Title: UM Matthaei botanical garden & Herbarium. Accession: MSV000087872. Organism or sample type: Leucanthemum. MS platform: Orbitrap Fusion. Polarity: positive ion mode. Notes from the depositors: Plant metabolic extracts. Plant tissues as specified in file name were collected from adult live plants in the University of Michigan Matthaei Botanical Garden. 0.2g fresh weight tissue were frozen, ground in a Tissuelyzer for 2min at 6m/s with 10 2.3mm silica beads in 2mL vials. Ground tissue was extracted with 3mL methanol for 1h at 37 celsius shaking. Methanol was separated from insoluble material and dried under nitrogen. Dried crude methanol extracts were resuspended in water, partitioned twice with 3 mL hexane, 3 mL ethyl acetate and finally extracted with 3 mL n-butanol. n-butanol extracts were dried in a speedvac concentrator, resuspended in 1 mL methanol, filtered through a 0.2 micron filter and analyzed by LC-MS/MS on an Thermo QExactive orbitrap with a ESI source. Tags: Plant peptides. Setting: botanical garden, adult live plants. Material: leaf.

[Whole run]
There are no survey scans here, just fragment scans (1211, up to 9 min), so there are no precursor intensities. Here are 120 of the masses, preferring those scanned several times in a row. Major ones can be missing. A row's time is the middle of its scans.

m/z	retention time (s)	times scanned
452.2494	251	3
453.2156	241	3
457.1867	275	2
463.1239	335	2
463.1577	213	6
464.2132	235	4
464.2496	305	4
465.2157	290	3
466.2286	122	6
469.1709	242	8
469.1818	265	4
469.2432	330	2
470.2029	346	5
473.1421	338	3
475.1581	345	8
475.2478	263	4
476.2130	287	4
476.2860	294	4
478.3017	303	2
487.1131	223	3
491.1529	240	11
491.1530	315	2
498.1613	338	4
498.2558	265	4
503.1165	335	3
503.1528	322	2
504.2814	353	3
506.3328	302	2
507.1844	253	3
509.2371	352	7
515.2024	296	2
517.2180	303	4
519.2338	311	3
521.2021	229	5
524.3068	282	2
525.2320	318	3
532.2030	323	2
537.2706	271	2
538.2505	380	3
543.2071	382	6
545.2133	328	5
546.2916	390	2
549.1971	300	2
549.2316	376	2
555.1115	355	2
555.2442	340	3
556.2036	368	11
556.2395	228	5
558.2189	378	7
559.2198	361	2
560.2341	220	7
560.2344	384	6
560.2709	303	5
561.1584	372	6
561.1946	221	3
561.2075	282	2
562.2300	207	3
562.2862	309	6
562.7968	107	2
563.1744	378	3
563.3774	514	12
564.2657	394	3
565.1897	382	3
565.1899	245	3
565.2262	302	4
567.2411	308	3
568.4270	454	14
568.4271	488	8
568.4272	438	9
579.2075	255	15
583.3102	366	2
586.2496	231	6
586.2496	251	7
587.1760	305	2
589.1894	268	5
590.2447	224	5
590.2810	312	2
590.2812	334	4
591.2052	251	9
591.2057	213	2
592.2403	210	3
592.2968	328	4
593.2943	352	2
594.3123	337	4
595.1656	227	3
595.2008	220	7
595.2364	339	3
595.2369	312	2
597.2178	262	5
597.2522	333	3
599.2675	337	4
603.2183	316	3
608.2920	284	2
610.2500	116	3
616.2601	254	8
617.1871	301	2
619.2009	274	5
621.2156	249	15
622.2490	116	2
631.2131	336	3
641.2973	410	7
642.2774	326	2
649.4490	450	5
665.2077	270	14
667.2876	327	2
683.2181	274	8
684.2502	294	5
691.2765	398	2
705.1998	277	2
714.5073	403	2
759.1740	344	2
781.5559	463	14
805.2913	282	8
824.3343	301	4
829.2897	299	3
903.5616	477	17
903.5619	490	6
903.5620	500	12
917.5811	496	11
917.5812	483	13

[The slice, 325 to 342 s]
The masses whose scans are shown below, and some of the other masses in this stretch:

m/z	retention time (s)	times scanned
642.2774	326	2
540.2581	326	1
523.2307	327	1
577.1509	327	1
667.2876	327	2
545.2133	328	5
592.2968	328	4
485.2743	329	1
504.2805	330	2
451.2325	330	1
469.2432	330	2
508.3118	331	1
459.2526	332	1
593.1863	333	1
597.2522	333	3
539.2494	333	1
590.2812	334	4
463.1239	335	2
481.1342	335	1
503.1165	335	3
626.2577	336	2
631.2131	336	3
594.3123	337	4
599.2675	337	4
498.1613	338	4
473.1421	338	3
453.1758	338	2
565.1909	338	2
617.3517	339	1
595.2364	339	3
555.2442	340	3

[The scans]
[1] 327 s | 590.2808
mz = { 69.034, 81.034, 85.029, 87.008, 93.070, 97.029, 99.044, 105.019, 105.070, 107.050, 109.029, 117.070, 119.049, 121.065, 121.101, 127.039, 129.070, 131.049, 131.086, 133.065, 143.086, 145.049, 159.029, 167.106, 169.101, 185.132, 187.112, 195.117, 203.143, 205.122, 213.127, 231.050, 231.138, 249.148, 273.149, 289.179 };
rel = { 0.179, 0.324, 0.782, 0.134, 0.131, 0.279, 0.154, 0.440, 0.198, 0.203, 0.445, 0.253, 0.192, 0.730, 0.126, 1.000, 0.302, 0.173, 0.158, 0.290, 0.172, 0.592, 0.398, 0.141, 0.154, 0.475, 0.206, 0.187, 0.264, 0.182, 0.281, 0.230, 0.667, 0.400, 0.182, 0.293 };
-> Ion C27H44NO13+, likely [M+NH4]+ of C27H40O13; structure open. Confidence 0.98.
Peak assignments:
  69.034: C4H5O+
  81.034: C5H5O+
  85.029: C4H5O2+
  87.008: C3H3O3+
  93.070: C7H9+
  97.029: C5H5O2+
  99.044: C5H7O2+
  105.019: C3H5O4+
  105.070: C8H9+
  107.050: C7H7O+
  109.029: C6H5O2+
  117.070: C9H9+
  119.049: C8H7O+
  121.065: C8H9O+
  121.101: C9H13+
  127.039: C6H7O3+
  129.070: C10H9+
  131.049: C9H7O+
  131.086: C10H11+
  133.065: C9H9O+
  143.086: C11H11+
  145.049: C6H9O4+
  159.029: C6H7O5+
  167.106: C10H15O2+
  169.101: C13H13+
  185.132: C14H17+
  187.112: C13H15O+
  195.117: C15H15+
  203.143: C14H19O+
  205.122: C13H17O2+
  213.127: C15H17O+
  231.050: C9H11O7+
  231.138: C15H19O2+
  249.148: C15H21O3+
  273.149: C17H21O3+
  289.179: C18H25O3+

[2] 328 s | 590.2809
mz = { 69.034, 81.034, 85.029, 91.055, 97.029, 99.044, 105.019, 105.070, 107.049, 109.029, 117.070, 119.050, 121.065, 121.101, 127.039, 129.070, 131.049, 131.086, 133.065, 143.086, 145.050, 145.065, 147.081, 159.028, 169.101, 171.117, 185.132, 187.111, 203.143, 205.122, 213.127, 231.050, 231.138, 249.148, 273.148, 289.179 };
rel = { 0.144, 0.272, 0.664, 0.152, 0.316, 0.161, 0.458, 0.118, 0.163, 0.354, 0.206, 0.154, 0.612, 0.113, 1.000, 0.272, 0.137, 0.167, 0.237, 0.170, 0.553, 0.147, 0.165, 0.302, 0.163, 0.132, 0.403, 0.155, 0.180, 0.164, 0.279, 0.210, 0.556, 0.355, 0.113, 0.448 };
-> Ion C27H44NO13+, likely [M+NH4]+ of C27H40O13; structure open. Confidence 0.98.
Peak assignments:
  69.034: C4H5O+
  81.034: C5H5O+
  85.029: C4H5O2+
  91.055: C7H7+
  97.029: C5H5O2+
  99.044: C5H7O2+
  105.019: C3H5O4+
  105.070: C8H9+
  107.049: C7H7O+
  109.029: C6H5O2+
  117.070: C9H9+
  119.050: C8H7O+
  121.065: C8H9O+
  121.101: C9H13+
  127.039: C6H7O3+
  129.070: C10H9+
  131.049: C9H7O+
  131.086: C10H11+
  133.065: C9H9O+
  143.086: C11H11+
  145.050: C6H9O4+
  145.065: C10H9O+
  147.081: C10H11O+
  159.028: C6H7O5+
  169.101: C13H13+
  171.117: C13H15+
  185.132: C14H17+
  187.111: C13H15O+
  203.143: C14H19O+
  205.122: C13H17O2+
  213.127: C15H17O+
  231.050: C9H11O7+
  231.138: C15H19O2+
  249.148: C15H21O3+
  273.148: C17H21O3+
  289.179: C18H25O3+

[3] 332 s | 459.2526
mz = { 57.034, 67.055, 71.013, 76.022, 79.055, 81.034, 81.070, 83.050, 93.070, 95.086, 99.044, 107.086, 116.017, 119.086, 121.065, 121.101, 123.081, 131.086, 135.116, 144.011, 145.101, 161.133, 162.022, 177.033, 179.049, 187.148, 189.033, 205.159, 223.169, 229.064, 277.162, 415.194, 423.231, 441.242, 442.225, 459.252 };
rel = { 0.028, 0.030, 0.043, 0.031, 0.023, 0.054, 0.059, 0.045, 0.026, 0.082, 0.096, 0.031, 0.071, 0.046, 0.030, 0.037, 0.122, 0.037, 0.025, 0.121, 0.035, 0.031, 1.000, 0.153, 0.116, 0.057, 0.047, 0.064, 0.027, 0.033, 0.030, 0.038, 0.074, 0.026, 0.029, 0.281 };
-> Best ion formula, uncertain: C22H39N2O6S+. Confidence 0.78.
Peak assignments:
  71.013: C3H3O2+
  81.034: C5H5O+
  81.070: C6H9+
  83.050: C5H7O+
  95.086: C7H11+
  99.044: C5H7O2+
  116.017: C4H6NOS+
  119.086: C9H11+
  123.081: C8H11O+
  144.011: C5H6NO2S+
  162.022: C5H8NO3S+
  187.148: C14H19+
  205.159: C14H21O+
  423.231: C22H35N2O4S+
  459.252: C22H39N2O6S+ (precursor)

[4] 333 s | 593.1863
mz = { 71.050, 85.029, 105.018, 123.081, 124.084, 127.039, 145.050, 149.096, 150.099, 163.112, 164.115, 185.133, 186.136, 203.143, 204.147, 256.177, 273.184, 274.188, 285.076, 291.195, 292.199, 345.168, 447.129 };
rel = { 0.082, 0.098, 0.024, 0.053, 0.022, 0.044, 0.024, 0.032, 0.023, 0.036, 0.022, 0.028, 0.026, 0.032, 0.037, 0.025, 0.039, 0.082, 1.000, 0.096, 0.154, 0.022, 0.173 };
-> [M+H]+ of C28H32O14; a weak lead is Acacetin-7-O-rutinoside, COc1ccc(-c2cc(=O)c3c(O)cc(OC4OC(COC5OC(C)C(O)C(O)C5O)C(O)C(O)C4O)cc3o2)cc1 or something close to it. Confidence 0.54.
Peak assignments:
  71.050: C4H7O+
  85.029: C4H5O2+
  123.081: C8H11O+
  127.039: C6H7O3+
  285.076: C16H13O5+
  291.195: C18H27O3+
  447.129: C22H23O10+

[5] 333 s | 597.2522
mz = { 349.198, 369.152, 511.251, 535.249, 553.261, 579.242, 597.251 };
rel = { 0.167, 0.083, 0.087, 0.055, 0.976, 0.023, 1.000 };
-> Ion C27H42NaO13+, likely [M+Na]+ of C27H42O13; structure open. Confidence 0.97.
Peak assignments:
  349.198: C18H30NaO5+
  369.152: C16H26NaO8+
  511.251: C24H40NaO10+
  535.249: C26H40NaO10+
  553.261: C26H42NaO11+
  597.251: C27H42NaO13+ (precursor)

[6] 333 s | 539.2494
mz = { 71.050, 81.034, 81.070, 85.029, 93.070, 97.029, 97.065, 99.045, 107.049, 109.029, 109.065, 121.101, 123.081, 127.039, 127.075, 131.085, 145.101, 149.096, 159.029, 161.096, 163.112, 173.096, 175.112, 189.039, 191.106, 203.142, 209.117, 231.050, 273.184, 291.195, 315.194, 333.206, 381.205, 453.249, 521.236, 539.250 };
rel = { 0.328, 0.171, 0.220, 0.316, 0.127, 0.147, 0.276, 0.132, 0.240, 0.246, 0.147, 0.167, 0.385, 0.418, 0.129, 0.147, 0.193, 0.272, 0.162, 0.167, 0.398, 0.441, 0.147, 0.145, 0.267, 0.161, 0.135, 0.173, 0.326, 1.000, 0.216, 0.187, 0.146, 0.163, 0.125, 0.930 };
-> Best ion formula, uncertain: C27H39O11+. Confidence 0.63.
Peak assignments:
  71.050: C4H7O+
  81.034: C5H5O+
  81.070: C6H9+
  85.029: C4H5O2+
  93.070: C7H9+
  97.029: C5H5O2+
  97.065: C6H9O+
  99.045: C5H7O2+
  107.049: C7H7O+
  109.029: C6H5O2+
  109.065: C7H9O+
  121.101: C9H13+
  123.081: C8H11O+
  127.039: C6H7O3+
  127.075: C7H11O2+
  131.085: C10H11+
  145.101: C11H13+
  149.096: C10H13O+
  159.029: C6H7O5+
  161.096: C11H13O+
  163.112: C11H15O+
  173.096: C12H13O+
  175.112: C12H15O+
  189.039: C7H9O6+
  203.142: C14H19O+
  209.117: C12H17O3+
  231.050: C9H11O7+
  291.195: C18H27O3+
  315.194: C20H27O3+
  333.206: C20H29O4+
  381.205: C24H29O4+
  453.249: C24H37O8+
  521.236: C27H37O10+
  539.250: C27H39O11+ (precursor)

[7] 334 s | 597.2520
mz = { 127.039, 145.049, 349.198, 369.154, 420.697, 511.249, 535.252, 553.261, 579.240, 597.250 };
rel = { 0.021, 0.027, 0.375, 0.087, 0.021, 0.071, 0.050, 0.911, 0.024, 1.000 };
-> Ion C27H42NaO13+, likely [M+Na]+ of C27H42O13; structure open. Confidence 0.97.
Peak assignments:
  349.198: C18H30NaO5+
  535.252: C26H40NaO10+
  553.261: C26H42NaO11+
  597.250: C27H42NaO13+ (precursor)

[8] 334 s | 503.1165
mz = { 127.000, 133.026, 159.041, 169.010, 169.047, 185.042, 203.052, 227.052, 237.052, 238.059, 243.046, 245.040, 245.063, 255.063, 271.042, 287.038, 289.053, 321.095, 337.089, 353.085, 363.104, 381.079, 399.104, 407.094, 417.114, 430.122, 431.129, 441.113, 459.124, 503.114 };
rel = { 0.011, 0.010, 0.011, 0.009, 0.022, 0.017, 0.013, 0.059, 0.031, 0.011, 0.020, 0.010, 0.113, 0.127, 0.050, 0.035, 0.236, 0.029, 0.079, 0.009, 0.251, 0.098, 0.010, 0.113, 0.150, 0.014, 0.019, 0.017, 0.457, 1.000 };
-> Ion C22H24NaO12+, likely [M+Na]+ of C22H24O12; structure open. Confidence 0.99.
Peak assignments:
  169.047: C6H10NaO4+
  227.052: C8H12NaO6+
  237.052: C13H10NaO3+
  245.063: C8H14NaO7+
  255.063: C13H12NaO4+
  271.042: C9H12NaO8+
  287.038: C9H12NaO9+
  289.053: C9H14NaO9+
  321.095: C14H18NaO7+
  337.089: C14H18NaO8+
  363.104: C16H20NaO8+
  381.079: C15H18NaO10+
  407.094: C17H20NaO10+
  417.114: C19H22NaO9+
  459.124: C21H24NaO10+
  503.114: C22H24NaO12+ (precursor)

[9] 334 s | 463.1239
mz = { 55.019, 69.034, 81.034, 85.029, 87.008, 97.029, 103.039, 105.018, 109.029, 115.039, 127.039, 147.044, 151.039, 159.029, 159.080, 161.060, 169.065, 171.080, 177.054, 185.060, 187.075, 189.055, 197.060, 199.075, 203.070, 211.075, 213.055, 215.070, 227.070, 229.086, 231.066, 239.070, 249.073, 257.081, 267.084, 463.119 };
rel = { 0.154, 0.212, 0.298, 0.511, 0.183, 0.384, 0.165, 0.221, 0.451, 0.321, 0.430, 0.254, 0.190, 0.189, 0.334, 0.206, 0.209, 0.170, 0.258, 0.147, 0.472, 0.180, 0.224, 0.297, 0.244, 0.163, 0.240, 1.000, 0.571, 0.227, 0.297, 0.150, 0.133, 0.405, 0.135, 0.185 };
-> The ion is C22H23O11+. Confidence 0.98.
Peak assignments:
  55.019: C3H3O+
  69.034: C4H5O+
  81.034: C5H5O+
  85.029: C4H5O2+
  87.008: C3H3O3+
  97.029: C5H5O2+
  103.039: C4H7O3+
  105.018: C3H5O4+
  109.029: C6H5O2+
  115.039: C5H7O3+
  127.039: C6H7O3+
  147.044: C9H7O2+
  151.039: C8H7O3+
  159.029: C6H7O5+
  159.080: C11H11O+
  161.060: C10H9O2+
  169.065: C12H9O+
  171.080: C12H11O+
  177.054: C10H9O3+
  185.060: C12H9O2+
  187.075: C12H11O2+
  189.055: C11H9O3+
  197.060: C13H9O2+
  199.075: C13H11O2+
  203.070: C12H11O3+
  211.075: C14H11O2+
  213.055: C13H9O3+
  215.070: C13H11O3+
  227.070: C14H11O3+
  229.086: C14H13O3+
  231.066: C13H11O4+
  239.070: C15H11O3+
  257.081: C15H13O4+
  463.119: C22H23O11+ (precursor)

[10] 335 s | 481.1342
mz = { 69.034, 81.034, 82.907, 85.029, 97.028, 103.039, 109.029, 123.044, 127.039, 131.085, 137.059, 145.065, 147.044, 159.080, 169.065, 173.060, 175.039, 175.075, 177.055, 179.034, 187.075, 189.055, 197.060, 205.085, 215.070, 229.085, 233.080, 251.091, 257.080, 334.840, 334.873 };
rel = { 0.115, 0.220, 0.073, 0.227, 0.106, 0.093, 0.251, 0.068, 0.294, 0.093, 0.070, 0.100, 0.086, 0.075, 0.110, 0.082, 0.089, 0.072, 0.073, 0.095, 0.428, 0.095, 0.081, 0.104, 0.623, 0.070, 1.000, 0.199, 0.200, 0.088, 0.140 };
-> Comes out with scan 8, and together they fit one molecule, C22H24O12, as [M+Na]+ there and [M+H]+ here. The ion is then C22H25O12+.
Peak assignments:
  69.034: C4H5O+
  81.034: C5H5O+
  85.029: C4H5O2+
  97.028: C5H5O2+
  103.039: C4H7O3+
  109.029: C6H5O2+
  123.044: C7H7O2+
  127.039: C6H7O3+
  131.085: C10H11+
  145.065: C10H9O+
  147.044: C9H7O2+
  159.080: C11H11O+
  169.065: C12H9O+
  173.060: C11H9O2+
  175.039: C10H7O3+
  175.075: C11H11O2+
  177.055: C10H9O3+
  179.034: C9H7O4+
  187.075: C12H11O2+
  189.055: C11H9O3+
  197.060: C13H9O2+
  205.085: C12H13O3+
  215.070: C13H11O3+
  229.085: C14H13O3+
  233.080: C13H13O4+
  251.091: C13H15O5+
  257.080: C15H13O4+

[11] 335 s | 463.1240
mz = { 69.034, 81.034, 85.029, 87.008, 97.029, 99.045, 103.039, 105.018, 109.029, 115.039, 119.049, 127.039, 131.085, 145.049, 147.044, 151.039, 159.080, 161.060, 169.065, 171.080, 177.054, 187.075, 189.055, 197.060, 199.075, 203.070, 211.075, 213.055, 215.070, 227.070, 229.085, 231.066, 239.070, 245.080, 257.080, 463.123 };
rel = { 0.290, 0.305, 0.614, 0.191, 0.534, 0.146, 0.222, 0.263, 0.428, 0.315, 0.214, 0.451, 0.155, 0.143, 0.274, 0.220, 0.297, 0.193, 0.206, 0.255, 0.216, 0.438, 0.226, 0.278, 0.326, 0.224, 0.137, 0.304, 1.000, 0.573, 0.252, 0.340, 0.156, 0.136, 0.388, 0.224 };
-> The ion is C22H23O11+. Confidence 0.98.
Peak assignments:
  69.034: C4H5O+
  81.034: C5H5O+
  85.029: C4H5O2+
  87.008: C3H3O3+
  97.029: C5H5O2+
  99.045: C5H7O2+
  103.039: C4H7O3+
  105.018: C3H5O4+
  109.029: C6H5O2+
  115.039: C5H7O3+
  119.049: C8H7O+
  127.039: C6H7O3+
  131.085: C10H11+
  145.049: C6H9O4+
  147.044: C9H7O2+
  151.039: C8H7O3+
  159.080: C11H11O+
  161.060: C10H9O2+
  169.065: C12H9O+
  177.054: C10H9O3+
  187.075: C12H11O2+
  189.055: C11H9O3+
  197.060: C13H9O2+
  199.075: C13H11O2+
  203.070: C12H11O3+
  211.075: C14H11O2+
  213.055: C13H9O3+
  215.070: C13H11O3+
  227.070: C14H11O3+
  229.085: C14H13O3+
  231.066: C13H11O4+
  239.070: C15H11O3+
  245.080: C14H13O4+
  257.080: C15H13O4+
  463.123: C22H23O11+ (precursor)

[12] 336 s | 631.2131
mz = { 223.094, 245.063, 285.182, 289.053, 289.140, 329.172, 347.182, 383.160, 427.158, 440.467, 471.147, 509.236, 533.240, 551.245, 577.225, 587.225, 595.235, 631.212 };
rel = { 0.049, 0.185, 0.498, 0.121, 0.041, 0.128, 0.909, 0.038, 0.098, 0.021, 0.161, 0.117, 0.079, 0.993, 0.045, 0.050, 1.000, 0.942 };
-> Neutral losses: HCl to 595.235, HPO3 to 551.245.

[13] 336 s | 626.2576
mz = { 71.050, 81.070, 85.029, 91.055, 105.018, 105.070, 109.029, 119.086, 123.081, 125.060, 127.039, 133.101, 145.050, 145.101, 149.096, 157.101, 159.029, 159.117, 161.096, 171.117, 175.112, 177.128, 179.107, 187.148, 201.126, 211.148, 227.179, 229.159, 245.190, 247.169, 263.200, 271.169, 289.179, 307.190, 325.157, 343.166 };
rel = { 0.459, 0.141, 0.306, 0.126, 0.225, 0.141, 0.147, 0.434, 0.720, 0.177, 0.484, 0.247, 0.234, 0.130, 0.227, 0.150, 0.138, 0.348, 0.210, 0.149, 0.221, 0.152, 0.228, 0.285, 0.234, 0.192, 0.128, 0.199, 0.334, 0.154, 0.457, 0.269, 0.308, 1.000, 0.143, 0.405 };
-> Fragments with one fitting formula: 171.117 C13H15+, 159.117 C12H15+, 157.101 C12H13+, 145.101 C11H13+, 133.101 C10H13+, 123.081 C8H11O+, 119.086 C9H11+, 109.029 C6H5O2+, 105.070 C8H9+, 105.018 C3H5O4+, 91.055 C7H7+, 85.029 C4H5O2+, 81.070 C6H9+, 71.050 C4H7O+. Candidate ion formulas, none certain: C31H41NNaO11+ 0.18.

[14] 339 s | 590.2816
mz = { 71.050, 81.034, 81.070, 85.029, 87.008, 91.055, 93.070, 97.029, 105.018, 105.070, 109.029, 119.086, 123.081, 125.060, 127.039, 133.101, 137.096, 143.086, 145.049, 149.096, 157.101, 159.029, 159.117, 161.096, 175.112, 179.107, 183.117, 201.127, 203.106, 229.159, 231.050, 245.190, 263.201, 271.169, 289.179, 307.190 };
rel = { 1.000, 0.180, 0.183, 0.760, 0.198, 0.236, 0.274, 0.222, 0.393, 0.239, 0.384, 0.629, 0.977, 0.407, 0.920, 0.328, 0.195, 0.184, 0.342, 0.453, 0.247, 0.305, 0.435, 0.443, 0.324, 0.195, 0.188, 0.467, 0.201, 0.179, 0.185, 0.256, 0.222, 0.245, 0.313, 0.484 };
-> Ion C27H44NO13+, likely [M+NH4]+ of C27H40O13; structure open. Confidence 0.93.
Peak assignments:
  71.050: C4H7O+
  81.034: C5H5O+
  81.070: C6H9+
  85.029: C4H5O2+
  87.008: C3H3O3+
  91.055: C7H7+
  93.070: C7H9+
  97.029: C5H5O2+
  105.018: C3H5O4+
  105.070: C8H9+
  109.029: C6H5O2+
  119.086: C9H11+
  123.081: C8H11O+
  125.060: C7H9O2+
  127.039: C6H7O3+
  133.101: C10H13+
  137.096: C9H13O+
  143.086: C11H11+
  145.049: C6H9O4+
  149.096: C10H13O+
  157.101: C12H13+
  159.029: C6H7O5+
  159.117: C12H15+
  161.096: C11H13O+
  175.112: C12H15O+
  179.107: C11H15O2+
  183.117: C14H15+
  201.127: C14H17O+
  203.106: C13H15O2+
  229.159: C16H21O+
  231.050: C9H11O7+
  245.190: C17H25O+
  263.201: C17H27O2+
  271.169: C18H23O2+
  289.179: C18H25O3+
  307.190: C18H27O4+

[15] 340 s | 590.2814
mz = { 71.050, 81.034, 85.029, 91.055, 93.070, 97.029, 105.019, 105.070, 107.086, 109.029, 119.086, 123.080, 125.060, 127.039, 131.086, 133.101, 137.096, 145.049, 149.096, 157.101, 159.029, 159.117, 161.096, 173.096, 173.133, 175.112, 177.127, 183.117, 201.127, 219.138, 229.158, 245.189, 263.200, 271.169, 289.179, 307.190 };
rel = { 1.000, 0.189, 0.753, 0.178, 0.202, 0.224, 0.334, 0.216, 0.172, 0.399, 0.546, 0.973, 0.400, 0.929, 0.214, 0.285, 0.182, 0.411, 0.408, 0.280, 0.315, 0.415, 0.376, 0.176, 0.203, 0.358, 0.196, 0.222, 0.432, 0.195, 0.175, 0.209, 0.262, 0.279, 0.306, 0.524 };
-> Ion C27H44NO13+, likely [M+NH4]+ of C27H40O13; structure open. Confidence 0.93.
Peak assignments:
  71.050: C4H7O+
  81.034: C5H5O+
  85.029: C4H5O2+
  91.055: C7H7+
  93.070: C7H9+
  97.029: C5H5O2+
  105.019: C3H5O4+
  105.070: C8H9+
  107.086: C8H11+
  109.029: C6H5O2+
  119.086: C9H11+
  123.080: C8H11O+
  125.060: C7H9O2+
  127.039: C6H7O3+
  131.086: C10H11+
  133.101: C10H13+
  137.096: C9H13O+
  145.049: C6H9O4+
  149.096: C10H13O+
  157.101: C12H13+
  159.029: C6H7O5+
  159.117: C12H15+
  161.096: C11H13O+
  173.096: C12H13O+
  173.133: C13H17+
  175.112: C12H15O+
  177.127: C12H17O+
  183.117: C14H15+
  201.127: C14H17O+
  219.138: C14H19O2+
  229.158: C16H21O+
  245.189: C17H25O+
  263.200: C17H27O2+
  271.169: C18H23O2+
  289.179: C18H25O3+
  307.190: C18H27O4+

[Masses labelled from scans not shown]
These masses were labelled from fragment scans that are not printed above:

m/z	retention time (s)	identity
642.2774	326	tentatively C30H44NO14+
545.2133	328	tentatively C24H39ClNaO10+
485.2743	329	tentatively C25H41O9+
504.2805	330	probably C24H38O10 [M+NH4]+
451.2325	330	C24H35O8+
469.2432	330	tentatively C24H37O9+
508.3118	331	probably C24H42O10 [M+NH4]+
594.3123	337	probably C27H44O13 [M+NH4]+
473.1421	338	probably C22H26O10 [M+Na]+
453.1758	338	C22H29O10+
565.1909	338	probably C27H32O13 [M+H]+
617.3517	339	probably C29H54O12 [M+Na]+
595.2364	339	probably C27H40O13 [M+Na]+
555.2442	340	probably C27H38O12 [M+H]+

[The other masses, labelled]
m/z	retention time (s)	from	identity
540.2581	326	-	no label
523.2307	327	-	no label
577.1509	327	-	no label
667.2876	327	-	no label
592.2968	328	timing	probably [M+NH4]+ of the molecule that gives 597.2522 (C27H42O13)
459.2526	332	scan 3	tentatively C22H39N2O6S+
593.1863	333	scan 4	tentatively Acacetin-7-O-rutinoside or an isomer, C28H32O14 [M+H]+
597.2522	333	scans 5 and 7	probably C27H42O13 [M+Na]+
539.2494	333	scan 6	tentatively C27H39O11+
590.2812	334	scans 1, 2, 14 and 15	probably C27H40O13 [M+NH4]+
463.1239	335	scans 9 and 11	C22H23O11+
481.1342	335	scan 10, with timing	probably [M+H]+ of the molecule that gives 503.1165 (C22H24O12)
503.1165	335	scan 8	probably C22H24O12 [M+Na]+
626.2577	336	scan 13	no label
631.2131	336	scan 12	no label
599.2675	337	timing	probably [M+Na]+ of the molecule that gives 594.3123 (C27H44O13)
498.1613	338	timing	probably [M+NH4]+ of the molecule that gives 503.1165 (C22H24O12)

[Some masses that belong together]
- At 333 s, 2 masses probably come from one molecule, C27H42O13: 597.2522 [M+Na]+ and 592.2968 [M+NH4]+.
- At 335 s, 3 masses probably come from one molecule, C22H24O12: 503.1165 [M+Na]+, 481.1342 [M+H]+ and 498.1613 [M+NH4]+.
- At 337 s, 2 masses probably come from one molecule, C27H44O13: 594.3123 [M+NH4]+ and 599.2675 [M+Na]+.